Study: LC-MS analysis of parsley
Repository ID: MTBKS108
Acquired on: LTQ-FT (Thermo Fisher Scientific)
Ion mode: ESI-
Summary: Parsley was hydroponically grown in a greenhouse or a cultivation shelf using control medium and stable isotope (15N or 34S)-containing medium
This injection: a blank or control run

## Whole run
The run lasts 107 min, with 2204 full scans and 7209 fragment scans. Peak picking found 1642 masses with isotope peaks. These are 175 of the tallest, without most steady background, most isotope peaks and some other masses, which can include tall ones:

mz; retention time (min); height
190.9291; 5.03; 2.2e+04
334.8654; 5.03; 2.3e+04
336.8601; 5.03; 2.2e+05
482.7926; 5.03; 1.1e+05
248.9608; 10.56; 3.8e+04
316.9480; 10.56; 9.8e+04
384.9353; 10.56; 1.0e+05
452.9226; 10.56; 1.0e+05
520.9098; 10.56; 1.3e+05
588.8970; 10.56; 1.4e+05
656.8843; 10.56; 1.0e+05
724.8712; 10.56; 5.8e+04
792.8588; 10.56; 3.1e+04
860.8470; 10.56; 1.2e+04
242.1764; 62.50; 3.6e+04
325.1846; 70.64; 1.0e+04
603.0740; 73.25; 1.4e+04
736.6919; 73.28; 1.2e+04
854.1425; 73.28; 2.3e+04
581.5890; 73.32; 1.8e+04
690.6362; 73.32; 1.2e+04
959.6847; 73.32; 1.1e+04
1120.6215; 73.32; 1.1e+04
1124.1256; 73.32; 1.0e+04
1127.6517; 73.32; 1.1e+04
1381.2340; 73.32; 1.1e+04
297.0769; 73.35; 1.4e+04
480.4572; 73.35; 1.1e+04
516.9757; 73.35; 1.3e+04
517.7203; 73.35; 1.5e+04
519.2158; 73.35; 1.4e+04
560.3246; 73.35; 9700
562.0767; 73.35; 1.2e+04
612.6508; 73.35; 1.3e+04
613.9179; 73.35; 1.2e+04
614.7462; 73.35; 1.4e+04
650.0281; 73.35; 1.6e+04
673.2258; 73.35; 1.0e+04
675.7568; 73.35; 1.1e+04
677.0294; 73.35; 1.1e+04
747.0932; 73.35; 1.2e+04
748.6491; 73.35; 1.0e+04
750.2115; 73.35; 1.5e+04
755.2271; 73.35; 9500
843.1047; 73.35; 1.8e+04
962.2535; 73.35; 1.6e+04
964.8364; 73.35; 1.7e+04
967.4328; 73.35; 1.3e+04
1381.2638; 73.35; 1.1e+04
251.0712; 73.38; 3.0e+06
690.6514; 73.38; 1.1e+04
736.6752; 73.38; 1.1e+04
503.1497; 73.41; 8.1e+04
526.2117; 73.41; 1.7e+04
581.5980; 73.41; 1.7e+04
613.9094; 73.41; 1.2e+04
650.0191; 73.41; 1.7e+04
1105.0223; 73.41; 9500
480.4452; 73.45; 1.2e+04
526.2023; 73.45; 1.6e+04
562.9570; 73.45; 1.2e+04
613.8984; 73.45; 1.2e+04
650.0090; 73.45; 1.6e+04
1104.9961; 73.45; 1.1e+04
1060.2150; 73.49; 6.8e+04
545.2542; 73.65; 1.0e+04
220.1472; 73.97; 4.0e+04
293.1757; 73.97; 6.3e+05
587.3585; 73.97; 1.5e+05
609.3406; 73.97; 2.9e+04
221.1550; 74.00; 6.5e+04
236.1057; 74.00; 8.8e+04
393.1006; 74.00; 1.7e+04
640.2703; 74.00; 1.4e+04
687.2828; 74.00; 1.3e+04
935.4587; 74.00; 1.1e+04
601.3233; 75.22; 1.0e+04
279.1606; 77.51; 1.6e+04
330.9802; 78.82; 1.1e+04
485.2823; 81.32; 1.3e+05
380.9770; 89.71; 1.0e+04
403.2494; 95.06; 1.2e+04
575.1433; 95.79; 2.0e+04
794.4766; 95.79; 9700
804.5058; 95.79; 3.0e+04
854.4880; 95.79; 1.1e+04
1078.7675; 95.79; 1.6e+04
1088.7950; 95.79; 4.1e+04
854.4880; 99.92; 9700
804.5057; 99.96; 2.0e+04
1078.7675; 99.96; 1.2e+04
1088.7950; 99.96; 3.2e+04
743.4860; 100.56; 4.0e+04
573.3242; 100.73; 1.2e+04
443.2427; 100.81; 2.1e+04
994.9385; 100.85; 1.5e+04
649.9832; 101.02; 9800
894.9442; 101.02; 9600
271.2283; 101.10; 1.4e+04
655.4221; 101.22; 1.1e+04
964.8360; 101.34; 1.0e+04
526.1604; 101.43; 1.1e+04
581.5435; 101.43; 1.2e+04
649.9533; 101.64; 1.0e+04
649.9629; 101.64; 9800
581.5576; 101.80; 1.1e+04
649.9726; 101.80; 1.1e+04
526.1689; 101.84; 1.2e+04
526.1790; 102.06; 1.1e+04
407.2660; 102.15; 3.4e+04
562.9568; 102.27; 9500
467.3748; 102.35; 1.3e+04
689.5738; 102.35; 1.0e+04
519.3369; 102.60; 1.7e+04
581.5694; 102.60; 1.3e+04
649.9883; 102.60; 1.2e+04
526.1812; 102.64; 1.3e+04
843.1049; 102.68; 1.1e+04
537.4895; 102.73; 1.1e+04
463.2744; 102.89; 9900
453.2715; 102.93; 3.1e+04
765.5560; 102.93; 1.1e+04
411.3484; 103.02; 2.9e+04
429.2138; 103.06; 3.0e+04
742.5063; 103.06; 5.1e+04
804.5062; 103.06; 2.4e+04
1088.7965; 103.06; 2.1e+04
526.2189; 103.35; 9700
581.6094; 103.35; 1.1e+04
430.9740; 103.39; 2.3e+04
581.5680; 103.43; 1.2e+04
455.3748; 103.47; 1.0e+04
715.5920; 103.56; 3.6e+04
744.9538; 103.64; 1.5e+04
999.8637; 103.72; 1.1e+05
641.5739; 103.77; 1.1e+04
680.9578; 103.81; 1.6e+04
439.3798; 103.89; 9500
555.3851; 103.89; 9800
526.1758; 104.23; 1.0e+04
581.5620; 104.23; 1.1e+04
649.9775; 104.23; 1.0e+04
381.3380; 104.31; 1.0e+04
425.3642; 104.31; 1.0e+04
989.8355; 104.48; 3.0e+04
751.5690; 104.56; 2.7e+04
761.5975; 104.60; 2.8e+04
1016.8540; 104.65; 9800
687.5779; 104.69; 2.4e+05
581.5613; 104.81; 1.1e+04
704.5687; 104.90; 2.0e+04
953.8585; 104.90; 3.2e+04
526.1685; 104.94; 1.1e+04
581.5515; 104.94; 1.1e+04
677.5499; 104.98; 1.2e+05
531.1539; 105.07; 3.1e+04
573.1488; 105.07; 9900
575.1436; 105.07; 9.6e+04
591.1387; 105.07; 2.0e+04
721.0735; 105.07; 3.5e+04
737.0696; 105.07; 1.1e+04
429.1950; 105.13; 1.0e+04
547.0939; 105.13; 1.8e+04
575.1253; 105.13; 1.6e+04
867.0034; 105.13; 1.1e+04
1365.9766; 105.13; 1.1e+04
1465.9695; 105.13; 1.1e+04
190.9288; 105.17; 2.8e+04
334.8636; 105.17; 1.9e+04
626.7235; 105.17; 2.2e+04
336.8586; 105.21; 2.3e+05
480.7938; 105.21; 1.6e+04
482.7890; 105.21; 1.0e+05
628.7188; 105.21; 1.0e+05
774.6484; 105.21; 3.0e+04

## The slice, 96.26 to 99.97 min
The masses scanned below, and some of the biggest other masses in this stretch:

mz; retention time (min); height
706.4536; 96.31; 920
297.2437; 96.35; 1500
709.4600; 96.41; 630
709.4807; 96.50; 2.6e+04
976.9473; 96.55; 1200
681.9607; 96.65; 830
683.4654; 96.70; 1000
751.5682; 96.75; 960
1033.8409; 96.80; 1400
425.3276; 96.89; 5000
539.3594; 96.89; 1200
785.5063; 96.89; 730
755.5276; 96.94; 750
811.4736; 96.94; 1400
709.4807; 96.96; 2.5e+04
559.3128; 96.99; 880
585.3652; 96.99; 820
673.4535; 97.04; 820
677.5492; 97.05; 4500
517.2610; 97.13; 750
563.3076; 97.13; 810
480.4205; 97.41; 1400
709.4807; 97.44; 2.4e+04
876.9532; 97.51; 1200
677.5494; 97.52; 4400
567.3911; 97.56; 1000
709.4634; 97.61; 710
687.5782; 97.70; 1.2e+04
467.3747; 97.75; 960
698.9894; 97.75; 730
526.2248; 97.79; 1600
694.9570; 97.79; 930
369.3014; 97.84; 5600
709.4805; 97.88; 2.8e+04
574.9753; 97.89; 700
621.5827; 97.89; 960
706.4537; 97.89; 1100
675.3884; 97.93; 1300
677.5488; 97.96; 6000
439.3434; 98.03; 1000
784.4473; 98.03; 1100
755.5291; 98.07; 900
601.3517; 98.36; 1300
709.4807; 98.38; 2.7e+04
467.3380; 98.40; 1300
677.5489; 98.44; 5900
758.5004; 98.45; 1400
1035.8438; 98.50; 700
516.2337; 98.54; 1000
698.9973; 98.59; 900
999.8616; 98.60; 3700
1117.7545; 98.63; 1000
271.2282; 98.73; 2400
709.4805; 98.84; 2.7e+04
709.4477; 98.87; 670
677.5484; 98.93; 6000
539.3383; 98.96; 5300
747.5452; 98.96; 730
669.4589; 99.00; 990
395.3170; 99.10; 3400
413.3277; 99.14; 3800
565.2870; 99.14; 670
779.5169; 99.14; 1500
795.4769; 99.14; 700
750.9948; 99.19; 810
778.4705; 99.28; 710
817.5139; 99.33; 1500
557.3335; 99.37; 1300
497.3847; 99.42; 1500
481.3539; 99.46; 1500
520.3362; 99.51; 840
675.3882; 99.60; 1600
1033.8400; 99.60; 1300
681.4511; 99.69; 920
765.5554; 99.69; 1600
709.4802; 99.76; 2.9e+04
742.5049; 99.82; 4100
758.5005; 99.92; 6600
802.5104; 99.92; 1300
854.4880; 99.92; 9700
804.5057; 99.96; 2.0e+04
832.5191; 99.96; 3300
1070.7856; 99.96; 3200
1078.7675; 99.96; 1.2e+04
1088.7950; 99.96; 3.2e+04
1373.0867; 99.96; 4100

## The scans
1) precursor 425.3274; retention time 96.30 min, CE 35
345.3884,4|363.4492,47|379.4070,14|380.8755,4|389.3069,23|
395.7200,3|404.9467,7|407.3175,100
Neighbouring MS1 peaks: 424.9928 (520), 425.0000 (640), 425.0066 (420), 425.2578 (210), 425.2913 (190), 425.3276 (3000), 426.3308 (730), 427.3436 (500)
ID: Losses from the precursor: H2O to 407.3175, 2 H2O to 389.3069.

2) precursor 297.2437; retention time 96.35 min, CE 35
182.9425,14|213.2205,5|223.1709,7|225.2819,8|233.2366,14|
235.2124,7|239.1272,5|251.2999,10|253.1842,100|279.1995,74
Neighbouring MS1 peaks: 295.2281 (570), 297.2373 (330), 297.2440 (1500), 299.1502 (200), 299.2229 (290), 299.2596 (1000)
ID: Best ion formula, uncertain: C18H33O3-. A better scan would help confirm this. Much of the strong signal is not assigned to this ion.

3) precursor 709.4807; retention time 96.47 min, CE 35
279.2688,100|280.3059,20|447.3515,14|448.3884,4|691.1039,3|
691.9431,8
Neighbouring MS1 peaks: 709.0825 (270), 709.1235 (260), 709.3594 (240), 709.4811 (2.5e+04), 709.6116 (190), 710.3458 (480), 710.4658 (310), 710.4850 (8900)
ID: Formula candidates: C42H65N2O7-, score 0.08.

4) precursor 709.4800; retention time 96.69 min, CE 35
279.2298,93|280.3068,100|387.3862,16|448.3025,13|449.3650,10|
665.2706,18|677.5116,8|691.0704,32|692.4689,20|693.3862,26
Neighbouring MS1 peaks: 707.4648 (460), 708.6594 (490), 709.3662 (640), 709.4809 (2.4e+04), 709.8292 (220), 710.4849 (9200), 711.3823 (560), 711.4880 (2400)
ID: Fragments: 449.3650 C28H49O4-, 387.3862 C24H51O3-. Best ion formula, uncertain: C40H70O8P-. Much of the strong signal is not assigned to this ion.

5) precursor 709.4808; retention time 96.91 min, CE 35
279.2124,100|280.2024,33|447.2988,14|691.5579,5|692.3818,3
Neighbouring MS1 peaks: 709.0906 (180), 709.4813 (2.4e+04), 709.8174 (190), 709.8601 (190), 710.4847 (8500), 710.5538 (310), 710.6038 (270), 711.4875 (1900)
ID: Best ion formula, uncertain: C40H70O8P-. A better scan would help confirm this.
Chance of each structure for C40H71O8P [M-H]-:
- CCCCC=CCC=CCCCCCCCC(=O)OCC(COP(=O)(O)OCC)OC(=O)CCCCCCCC=CCC=CCCCCC: 7%
- CCCCCC=CCC=CCCCCCCCC(=O)OCC(COP(=O)(O)OC)OC(=O)CCCCCCCC=CCC=CCCCCC: 4%
- something else: 89%

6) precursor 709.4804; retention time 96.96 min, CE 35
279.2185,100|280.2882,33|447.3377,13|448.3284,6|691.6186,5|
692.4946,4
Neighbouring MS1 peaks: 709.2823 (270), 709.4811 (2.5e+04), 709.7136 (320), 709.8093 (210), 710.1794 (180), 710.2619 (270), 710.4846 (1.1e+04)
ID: Best ion formula, uncertain: C40H70O8P-. A better scan would help confirm this.
Chance of each structure for C40H71O8P [M-H]-:
- CCCCC=CCC=CCCCCCCCC(=O)OCC(COP(=O)(O)OCC)OC(=O)CCCCCCCC=CCC=CCCCCC: 7%
- CCCCCC=CCC=CCCCCCCCC(=O)OCC(COP(=O)(O)OC)OC(=O)CCCCCCCC=CCC=CCCCCC: 4%
- something else: 89%

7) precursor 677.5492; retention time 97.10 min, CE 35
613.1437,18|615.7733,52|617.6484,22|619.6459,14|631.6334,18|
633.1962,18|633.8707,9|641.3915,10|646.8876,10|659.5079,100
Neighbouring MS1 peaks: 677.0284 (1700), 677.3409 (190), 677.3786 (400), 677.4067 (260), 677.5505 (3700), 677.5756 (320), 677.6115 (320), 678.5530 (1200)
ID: Reads as inorganic or metal-containing ion.

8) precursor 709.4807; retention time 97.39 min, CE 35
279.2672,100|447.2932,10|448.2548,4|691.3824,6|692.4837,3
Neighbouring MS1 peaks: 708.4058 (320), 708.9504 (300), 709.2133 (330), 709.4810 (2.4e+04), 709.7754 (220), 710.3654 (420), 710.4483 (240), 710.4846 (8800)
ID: Best ion formula, uncertain: C40H70O8P-. A better scan would help confirm this.

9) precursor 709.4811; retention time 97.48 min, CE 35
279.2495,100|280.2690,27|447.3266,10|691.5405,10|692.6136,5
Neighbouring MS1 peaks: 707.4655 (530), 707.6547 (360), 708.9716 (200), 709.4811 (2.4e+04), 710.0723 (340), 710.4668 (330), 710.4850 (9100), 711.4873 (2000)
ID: Best ion formula, uncertain: C40H70O8P-. A better scan would help confirm this. Much of the strong signal is not assigned to this ion.

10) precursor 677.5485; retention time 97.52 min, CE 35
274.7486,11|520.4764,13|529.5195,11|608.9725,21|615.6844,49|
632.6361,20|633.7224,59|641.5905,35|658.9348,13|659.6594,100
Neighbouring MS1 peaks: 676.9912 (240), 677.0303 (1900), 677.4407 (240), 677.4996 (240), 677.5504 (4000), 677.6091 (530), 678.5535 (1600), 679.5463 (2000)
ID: Reads as inorganic or metal-containing ion.

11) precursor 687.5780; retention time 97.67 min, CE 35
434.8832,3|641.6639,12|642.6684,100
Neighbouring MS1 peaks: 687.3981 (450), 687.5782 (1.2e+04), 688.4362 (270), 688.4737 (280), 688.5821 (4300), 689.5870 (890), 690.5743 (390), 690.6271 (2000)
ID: Reads as inorganic or metal-containing ion.

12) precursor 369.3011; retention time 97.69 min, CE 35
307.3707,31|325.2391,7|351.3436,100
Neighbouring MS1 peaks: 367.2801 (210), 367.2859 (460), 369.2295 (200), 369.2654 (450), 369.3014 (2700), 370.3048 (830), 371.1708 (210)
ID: Best ion formula, uncertain: C22H41O4-. Much of the strong signal is not assigned to this ion.

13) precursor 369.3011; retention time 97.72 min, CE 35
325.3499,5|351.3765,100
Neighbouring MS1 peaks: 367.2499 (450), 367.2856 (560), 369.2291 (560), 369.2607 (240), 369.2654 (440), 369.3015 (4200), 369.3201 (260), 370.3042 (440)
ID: Best ion formula, uncertain: C22H41O4-. Much of the strong signal is not assigned to this ion.

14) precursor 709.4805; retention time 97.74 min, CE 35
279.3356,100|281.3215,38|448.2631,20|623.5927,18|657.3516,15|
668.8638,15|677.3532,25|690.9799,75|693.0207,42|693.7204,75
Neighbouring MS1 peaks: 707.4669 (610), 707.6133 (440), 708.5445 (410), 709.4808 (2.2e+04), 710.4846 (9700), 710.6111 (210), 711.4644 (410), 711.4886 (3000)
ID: Best ion formula, uncertain: C40H70O8P-. A better scan would help confirm this. Much of the strong signal is not assigned to this ion.

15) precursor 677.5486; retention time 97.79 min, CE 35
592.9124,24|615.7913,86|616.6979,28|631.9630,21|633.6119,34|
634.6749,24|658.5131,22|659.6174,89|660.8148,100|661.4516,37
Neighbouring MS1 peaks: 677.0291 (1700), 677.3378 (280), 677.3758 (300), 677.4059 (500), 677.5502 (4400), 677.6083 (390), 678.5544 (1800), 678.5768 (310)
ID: Reads as inorganic or metal-containing ion.

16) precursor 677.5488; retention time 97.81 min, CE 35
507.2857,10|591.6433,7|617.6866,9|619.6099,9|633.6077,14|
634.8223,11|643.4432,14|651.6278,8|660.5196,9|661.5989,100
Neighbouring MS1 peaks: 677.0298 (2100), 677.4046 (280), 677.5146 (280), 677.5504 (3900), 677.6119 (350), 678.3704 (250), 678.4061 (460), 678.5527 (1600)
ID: Reads as inorganic or metal-containing ion.

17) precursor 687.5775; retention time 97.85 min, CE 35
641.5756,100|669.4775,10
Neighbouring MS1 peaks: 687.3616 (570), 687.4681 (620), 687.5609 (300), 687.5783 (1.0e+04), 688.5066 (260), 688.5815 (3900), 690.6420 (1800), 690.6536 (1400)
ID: Formula candidates: C40H79O8-, score 0.55.

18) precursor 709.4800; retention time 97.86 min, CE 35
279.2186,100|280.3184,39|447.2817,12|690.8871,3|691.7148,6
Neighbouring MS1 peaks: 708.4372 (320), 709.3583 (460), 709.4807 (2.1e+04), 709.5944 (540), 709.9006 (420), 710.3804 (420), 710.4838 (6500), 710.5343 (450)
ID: Tentatively CCCCCC=CCC=CCCCCCCCC(=O)OCC(COP(=O)(O)OC)OC(=O)CCCCCCCC=CCC=CCCCCC or a related isomer (C40H71O8P, [M-H]-). A better scan would help confirm this.

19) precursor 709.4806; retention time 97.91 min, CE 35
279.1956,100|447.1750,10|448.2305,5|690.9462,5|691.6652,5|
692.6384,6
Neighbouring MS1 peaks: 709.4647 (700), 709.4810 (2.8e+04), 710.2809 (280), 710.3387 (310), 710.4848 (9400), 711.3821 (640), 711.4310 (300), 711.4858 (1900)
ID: A weak lead: PA 37:4, C40H71O8P, [M-H]-. A better scan would help confirm this.

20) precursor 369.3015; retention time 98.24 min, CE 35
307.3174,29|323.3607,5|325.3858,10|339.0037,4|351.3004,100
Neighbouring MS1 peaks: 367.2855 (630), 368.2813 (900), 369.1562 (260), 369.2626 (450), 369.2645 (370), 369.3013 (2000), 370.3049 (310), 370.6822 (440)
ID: Best ion formula, uncertain: C22H41O4-. A better scan would help confirm this. Much of the strong signal is not assigned to this ion.

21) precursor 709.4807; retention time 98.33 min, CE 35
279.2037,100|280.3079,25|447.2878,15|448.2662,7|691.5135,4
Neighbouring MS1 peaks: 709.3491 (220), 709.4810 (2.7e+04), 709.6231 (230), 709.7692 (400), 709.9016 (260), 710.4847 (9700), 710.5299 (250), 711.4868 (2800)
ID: Best ion formula, uncertain: C40H70O8P-. A better scan would help confirm this. Much of the strong signal is not assigned to this ion.

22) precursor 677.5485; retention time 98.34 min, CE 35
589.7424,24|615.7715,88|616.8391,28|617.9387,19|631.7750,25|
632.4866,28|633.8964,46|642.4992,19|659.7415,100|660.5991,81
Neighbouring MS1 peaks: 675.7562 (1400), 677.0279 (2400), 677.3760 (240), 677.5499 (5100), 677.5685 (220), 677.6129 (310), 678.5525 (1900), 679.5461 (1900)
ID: Reads as inorganic or metal-containing ion.

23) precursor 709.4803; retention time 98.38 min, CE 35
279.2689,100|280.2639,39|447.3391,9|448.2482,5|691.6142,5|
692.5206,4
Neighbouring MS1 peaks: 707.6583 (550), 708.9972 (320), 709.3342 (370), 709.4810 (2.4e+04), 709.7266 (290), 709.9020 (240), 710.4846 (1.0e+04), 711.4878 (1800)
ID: Best ion formula, uncertain: C40H70O8P-. A better scan would help confirm this.
Chance of each structure for C40H71O8P [M-H]-:
- CCCCC=CCC=CCCCCCCCC(=O)OCC(COP(=O)(O)OCC)OC(=O)CCCCCCCC=CCC=CCCCCC: 6%
- CCCCCC=CCC=CCCCCCCCC(=O)OCC(COP(=O)(O)OC)OC(=O)CCCCCCCC=CCC=CCCCCC: 4%
- something else: 90%

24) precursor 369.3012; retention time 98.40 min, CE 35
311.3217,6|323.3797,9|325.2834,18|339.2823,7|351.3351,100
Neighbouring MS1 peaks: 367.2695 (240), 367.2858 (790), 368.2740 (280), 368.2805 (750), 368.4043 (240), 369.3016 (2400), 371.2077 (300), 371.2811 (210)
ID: Best ion formula, uncertain: C22H41O4-. A better scan would help confirm this. Much of the strong signal is not assigned to this ion.

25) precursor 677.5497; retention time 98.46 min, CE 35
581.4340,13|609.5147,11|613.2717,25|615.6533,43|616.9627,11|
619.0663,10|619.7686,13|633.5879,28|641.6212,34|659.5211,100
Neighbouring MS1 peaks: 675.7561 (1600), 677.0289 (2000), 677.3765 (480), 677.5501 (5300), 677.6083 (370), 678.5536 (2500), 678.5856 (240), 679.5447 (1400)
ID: Reads as inorganic or metal-containing ion.

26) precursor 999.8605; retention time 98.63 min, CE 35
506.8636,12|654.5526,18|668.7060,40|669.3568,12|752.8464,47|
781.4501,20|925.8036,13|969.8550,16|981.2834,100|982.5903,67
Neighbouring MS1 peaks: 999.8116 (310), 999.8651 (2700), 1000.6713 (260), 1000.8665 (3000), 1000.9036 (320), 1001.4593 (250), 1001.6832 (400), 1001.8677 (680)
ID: Best ion formula, uncertain: C63H115O8-. Much of the strong signal is not assigned to this ion.

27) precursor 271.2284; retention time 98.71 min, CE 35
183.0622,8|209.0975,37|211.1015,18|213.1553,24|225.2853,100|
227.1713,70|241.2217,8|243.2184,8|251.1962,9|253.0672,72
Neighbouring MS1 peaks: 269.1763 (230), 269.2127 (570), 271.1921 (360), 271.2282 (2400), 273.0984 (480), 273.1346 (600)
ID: Best ion formula, uncertain: C16H31O3-. A better scan would help confirm this. Much of the strong signal is not assigned to this ion.

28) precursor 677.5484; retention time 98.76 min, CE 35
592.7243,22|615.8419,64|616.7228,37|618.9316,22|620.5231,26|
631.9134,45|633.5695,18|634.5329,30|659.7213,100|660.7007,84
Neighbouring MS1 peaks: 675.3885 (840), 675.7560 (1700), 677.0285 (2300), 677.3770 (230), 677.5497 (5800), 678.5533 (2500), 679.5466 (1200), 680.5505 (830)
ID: Reads as inorganic or metal-containing ion.

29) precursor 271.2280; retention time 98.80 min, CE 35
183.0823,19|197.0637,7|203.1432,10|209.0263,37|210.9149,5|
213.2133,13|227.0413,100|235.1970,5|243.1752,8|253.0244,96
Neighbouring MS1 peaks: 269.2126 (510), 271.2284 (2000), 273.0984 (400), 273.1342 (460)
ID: Best ion formula, uncertain: C16H31O3-. A better scan would help confirm this. Much of the strong signal is not assigned to this ion.

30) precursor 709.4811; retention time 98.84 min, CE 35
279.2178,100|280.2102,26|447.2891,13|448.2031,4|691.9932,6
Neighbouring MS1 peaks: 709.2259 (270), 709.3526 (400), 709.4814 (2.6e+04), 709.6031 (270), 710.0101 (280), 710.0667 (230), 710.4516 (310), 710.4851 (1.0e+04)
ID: Best ion formula, uncertain: C40H70O8P-. A better scan would help confirm this.
Chance of each structure for C40H71O8P [M-H]-:
- CCCCC=CCC=CCCCCCCCC(=O)OCC(COP(=O)(O)OCC)OC(=O)CCCCCCCC=CCC=CCCCCC: 7%
- CCCCCC=CCC=CCCCCCCCC(=O)OCC(COP(=O)(O)OC)OC(=O)CCCCCCCC=CCC=CCCCCC: 3%
- something else: 90%

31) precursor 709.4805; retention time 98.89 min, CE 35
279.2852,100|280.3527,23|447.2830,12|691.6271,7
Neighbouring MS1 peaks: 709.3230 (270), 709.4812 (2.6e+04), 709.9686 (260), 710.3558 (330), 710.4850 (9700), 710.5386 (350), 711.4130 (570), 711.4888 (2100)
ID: Best ion formula, uncertain: C40H70O8P-. A better scan would help confirm this. Much of the strong signal is not assigned to this ion.

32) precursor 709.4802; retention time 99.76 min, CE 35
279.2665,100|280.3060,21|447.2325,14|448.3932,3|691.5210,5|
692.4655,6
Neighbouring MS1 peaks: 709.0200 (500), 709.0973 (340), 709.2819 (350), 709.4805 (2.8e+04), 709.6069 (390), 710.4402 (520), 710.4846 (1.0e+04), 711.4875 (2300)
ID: Best ion formula, uncertain: C40H70O8P-. A better scan would help confirm this.

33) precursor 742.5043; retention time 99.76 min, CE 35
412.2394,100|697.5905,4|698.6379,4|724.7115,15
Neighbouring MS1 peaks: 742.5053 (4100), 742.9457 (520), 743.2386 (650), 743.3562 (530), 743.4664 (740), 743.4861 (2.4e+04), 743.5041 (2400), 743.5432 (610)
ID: Formula candidates: C40H73NO9P-, score 0.27; C47H68NO6-, score 0.21.

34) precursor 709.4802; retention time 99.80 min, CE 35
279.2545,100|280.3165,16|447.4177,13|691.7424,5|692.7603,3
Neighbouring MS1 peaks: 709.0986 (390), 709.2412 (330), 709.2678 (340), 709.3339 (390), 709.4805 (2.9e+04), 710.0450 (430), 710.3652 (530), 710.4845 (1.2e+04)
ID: Best ion formula, uncertain: C40H70O8P-. A better scan would help confirm this. Much of the strong signal is not assigned to this ion.

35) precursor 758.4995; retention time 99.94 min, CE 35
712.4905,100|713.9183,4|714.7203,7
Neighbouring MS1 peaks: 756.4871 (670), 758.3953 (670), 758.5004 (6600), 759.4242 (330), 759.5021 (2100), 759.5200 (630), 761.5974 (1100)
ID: A weak lead: PE 34:3, C39H72NO8P, [M+HCOO]-.

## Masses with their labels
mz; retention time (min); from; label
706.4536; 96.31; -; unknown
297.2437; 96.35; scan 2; tentatively C18H33O3- (the spectrum may be mixed)
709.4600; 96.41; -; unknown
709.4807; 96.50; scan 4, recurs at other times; tentatively C40H70O8P- (the spectrum may be mixed) (perhaps background, or a peak's tail)
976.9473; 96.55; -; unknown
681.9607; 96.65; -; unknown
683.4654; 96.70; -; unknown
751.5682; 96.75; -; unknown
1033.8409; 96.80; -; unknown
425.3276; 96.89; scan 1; unknown
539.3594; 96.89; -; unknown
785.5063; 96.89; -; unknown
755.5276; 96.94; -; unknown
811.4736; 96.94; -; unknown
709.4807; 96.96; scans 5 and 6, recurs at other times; tentatively C40H70O8P- (perhaps background, or a peak's tail)
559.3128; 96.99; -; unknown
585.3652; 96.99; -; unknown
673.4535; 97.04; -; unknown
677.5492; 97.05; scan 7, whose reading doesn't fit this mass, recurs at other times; unknown (perhaps background, or a peak's tail)
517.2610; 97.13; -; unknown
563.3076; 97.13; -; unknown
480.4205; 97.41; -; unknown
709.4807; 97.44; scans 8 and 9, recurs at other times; tentatively C40H70O8P- (perhaps background, or a peak's tail)
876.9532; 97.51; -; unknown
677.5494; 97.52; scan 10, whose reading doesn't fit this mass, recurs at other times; unknown (perhaps background, or a peak's tail)
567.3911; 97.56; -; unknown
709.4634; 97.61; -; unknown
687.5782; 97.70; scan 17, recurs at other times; unknown (perhaps background, or a peak's tail)
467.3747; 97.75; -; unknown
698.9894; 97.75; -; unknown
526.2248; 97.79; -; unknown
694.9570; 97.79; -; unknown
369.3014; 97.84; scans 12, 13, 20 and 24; tentatively C22H41O4- (the spectrum may be mixed)
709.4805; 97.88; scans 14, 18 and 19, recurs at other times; tentatively CCCCCC=CCC=CCCCCCCCC(=O)OCC(COP(=O)(O)OC)OC(=O)CCCCCCCC=CCC=CCCCCC or an isomer, C40H71O8P [M-H]- (perhaps background, or a peak's tail)
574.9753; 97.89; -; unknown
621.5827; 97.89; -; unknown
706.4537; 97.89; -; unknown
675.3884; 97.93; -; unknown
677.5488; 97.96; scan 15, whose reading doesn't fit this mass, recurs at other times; unknown (perhaps background, or a peak's tail)
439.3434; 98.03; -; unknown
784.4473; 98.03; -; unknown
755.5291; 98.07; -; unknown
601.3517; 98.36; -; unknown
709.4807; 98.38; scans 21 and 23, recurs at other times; tentatively C40H70O8P- (the spectrum may be mixed) (perhaps background, or a peak's tail)
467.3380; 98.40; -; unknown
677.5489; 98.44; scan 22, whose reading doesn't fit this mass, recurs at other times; unknown (perhaps background, or a peak's tail)
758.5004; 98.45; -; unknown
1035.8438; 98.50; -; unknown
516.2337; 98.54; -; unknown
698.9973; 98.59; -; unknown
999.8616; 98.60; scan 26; tentatively C63H115O8- (the spectrum may be mixed)
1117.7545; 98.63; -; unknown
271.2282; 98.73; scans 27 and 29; tentatively C16H31O3- (the spectrum may be mixed)
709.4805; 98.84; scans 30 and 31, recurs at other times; tentatively C40H70O8P- (perhaps background, or a peak's tail)
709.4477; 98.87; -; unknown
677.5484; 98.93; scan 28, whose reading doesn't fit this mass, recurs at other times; unknown (perhaps background, or a peak's tail)
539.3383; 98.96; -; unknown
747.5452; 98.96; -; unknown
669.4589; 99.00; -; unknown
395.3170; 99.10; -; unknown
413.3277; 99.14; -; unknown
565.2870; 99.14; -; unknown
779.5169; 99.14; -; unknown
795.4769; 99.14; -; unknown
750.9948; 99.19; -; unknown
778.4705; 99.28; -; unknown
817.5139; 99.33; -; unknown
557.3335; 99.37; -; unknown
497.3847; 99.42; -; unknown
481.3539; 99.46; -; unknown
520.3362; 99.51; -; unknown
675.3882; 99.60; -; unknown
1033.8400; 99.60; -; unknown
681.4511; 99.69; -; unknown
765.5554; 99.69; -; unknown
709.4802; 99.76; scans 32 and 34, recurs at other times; tentatively C40H70O8P- (perhaps background, or a peak's tail)
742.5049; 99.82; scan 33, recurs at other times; unknown (perhaps background, or a peak's tail)
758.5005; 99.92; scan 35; tentatively PE 34:3, C39H72NO8P [M+HCOO]-
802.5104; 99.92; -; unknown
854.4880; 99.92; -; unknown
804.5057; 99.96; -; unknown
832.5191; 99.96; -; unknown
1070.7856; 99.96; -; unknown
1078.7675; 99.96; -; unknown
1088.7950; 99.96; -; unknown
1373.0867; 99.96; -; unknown